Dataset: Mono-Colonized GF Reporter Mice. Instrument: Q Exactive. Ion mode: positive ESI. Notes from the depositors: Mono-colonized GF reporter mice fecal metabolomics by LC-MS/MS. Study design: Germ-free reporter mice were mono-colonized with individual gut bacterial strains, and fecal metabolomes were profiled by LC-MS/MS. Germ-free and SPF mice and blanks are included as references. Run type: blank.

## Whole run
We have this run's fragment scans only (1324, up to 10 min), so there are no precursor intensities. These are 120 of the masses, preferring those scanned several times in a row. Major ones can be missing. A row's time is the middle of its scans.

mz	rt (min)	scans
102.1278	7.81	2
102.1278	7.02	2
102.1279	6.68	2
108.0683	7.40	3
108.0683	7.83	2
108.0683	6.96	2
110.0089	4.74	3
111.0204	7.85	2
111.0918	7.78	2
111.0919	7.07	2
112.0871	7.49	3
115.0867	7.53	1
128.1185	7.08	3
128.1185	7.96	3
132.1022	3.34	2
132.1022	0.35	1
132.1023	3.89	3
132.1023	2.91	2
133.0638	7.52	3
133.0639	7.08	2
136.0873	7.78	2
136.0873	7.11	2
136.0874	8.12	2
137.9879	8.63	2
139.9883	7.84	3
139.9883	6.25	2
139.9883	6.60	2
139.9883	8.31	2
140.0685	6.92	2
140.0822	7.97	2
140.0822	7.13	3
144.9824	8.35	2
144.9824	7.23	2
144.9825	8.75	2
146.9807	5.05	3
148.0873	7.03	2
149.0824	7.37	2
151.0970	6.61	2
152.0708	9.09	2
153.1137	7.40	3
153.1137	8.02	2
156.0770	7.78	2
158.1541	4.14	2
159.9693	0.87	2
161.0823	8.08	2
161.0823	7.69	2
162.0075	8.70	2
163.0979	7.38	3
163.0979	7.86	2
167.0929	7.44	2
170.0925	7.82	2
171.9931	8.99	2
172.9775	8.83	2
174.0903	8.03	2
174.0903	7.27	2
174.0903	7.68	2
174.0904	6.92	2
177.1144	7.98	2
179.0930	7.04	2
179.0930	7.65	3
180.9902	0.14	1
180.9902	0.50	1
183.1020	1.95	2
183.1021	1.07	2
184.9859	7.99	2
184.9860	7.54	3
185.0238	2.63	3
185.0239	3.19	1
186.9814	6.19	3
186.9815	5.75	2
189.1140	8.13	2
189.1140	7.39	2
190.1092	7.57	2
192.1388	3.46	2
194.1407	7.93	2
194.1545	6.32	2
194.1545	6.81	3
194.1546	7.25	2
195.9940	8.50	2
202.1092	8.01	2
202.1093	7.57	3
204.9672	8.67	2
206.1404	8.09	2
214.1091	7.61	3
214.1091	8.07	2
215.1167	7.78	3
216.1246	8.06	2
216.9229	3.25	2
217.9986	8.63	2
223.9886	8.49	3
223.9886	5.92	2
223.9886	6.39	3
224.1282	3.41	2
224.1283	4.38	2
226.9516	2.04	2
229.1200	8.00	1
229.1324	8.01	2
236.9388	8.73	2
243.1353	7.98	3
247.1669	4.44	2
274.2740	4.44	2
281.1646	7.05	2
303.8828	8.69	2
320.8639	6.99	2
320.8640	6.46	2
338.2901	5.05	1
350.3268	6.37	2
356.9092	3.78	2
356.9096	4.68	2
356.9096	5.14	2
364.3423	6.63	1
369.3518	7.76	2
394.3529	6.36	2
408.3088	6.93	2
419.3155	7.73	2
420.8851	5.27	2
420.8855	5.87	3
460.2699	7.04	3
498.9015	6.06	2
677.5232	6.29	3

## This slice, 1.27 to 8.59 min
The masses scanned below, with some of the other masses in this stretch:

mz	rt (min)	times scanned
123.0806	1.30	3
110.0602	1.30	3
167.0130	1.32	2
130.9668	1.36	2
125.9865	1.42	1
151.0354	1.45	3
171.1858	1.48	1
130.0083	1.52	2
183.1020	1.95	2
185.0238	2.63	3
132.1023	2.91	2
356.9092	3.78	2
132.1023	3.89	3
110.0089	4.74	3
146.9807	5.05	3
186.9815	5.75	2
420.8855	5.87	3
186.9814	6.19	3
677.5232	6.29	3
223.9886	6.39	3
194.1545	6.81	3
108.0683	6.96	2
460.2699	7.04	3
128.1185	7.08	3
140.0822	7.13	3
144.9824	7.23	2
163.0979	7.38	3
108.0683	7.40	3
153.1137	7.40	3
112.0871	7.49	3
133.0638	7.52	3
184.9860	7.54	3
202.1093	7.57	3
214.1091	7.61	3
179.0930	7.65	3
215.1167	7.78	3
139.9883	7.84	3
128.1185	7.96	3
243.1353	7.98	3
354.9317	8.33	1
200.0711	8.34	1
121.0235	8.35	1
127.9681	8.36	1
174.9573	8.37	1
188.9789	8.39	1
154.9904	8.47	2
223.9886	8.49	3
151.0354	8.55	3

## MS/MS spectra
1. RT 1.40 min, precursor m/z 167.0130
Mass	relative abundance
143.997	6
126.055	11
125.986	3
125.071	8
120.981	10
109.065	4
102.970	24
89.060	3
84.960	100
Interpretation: Probably not a sample metabolite as such: calcium adduct ion, CaC5H7N2O2+.

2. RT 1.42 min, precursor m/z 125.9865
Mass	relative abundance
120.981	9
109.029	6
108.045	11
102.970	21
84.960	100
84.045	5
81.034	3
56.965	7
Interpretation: Probably not a sample metabolite as such: calcium adduct ion, CaC3H4NO2+.

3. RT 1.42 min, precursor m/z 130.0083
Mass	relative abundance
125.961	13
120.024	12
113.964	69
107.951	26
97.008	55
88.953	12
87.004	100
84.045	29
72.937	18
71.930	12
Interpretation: No confident formula. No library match.

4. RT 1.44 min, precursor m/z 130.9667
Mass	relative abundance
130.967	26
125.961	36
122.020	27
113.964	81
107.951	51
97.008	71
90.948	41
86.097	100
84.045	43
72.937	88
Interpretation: Probably not a sample metabolite as such: iron adduct ion, FeC2H5NO2+.

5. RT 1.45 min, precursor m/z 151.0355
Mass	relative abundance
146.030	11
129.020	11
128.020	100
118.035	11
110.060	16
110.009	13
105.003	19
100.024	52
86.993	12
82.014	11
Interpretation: Probably not a sample metabolite as such: magnesium adduct ion, MgC5H7N2O2+.

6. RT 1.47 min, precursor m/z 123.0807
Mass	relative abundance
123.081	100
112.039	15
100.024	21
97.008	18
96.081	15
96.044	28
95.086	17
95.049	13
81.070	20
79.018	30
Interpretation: Likely formula C8H10O ([M+H]+, ion C8H11O+).

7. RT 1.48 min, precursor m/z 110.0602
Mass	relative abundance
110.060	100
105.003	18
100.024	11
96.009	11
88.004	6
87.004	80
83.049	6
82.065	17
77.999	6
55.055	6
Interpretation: Tentative composition C6H8NO+. A better scan would help confirm this. Much of the strong signal is not assigned to this ion.

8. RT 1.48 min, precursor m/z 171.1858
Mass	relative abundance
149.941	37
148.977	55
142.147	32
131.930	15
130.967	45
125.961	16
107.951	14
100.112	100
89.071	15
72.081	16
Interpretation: The ion is C10H23N2+. A better scan would help confirm this. Much of the strong signal is not assigned to this ion.

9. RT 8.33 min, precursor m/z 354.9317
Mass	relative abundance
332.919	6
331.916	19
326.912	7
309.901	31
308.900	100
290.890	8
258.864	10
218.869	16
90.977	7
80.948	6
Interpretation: Likely inorganic or metal-containing ion.

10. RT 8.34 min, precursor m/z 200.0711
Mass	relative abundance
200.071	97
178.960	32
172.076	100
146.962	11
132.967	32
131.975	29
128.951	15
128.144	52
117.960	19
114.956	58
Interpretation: Tentative composition C12H10NO2+. This spectrum alone may not be enough to confirm it. Much of the strong signal is not assigned to this ion.

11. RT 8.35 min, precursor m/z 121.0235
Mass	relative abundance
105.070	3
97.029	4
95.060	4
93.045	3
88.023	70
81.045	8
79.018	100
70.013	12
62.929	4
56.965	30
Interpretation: No confident formula. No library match.

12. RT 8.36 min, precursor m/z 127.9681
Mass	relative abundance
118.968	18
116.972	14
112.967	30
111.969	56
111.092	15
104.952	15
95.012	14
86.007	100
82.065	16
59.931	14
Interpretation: No confident formula. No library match.

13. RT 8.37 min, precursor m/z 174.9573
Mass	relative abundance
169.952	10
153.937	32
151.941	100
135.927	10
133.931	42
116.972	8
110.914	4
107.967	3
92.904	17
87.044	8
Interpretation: Likely inorganic or metal-containing ion.

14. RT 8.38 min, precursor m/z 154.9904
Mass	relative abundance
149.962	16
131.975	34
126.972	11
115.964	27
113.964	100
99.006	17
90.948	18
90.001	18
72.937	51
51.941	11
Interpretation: Likely inorganic or metal-containing ion.

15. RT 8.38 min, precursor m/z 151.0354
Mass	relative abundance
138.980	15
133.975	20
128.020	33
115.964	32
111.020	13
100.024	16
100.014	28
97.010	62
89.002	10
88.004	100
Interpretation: Probably not a sample metabolite as such: magnesium adduct ion, MgC5H7N2O2+. A better scan would help confirm this.

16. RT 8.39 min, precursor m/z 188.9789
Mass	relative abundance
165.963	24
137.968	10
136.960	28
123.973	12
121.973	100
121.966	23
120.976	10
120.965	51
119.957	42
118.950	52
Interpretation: Likely inorganic or metal-containing ion.

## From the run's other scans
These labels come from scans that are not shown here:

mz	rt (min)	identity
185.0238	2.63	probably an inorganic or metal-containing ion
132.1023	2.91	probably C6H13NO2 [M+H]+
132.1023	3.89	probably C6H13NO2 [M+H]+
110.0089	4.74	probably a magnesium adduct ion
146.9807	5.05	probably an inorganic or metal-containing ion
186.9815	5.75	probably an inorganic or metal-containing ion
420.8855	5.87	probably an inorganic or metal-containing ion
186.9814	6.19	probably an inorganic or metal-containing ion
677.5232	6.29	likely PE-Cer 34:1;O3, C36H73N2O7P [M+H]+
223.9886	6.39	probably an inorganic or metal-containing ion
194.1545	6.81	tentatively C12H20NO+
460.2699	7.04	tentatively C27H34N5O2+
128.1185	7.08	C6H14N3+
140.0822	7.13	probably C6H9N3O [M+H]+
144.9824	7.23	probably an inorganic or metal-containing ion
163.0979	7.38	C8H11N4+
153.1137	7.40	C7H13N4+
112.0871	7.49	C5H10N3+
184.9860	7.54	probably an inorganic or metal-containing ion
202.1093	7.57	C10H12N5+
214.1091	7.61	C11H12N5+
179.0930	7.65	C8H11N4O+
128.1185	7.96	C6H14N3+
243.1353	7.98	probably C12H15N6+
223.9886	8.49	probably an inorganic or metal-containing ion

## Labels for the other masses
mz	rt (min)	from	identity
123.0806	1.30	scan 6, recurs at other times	probably C8H10O [M+H]+ (perhaps background, or a peak's tail)
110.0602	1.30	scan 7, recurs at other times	tentatively C6H8NO+ (the spectrum may be mixed) (perhaps background, or a peak's tail)
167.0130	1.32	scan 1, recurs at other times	probably a calcium adduct ion (perhaps background, or a peak's tail)
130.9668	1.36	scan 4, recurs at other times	probably an iron adduct ion (perhaps background, or a peak's tail)
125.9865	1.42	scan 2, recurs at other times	probably a calcium adduct ion (perhaps background, or a peak's tail)
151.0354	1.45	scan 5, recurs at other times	probably a magnesium adduct ion (perhaps background, or a peak's tail)
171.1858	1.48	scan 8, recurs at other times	probably C10H23N2+ (the spectrum may be mixed) (perhaps background, or a peak's tail)
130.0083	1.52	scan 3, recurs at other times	not assigned (perhaps background, or a peak's tail)
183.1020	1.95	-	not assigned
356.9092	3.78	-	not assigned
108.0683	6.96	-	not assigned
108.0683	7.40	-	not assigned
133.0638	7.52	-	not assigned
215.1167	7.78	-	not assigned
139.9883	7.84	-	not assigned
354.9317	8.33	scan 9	probably an inorganic or metal-containing ion
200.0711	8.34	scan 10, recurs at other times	tentatively C12H10NO2+ (the spectrum may be mixed) (perhaps background, or a peak's tail)
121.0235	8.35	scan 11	not assigned
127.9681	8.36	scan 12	not assigned
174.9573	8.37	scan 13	probably an inorganic or metal-containing ion
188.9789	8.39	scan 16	probably an inorganic or metal-containing ion
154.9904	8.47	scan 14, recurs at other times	probably an inorganic or metal-containing ion (perhaps background, or a peak's tail)
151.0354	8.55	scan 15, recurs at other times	probably a magnesium adduct ion (perhaps background, or a peak's tail)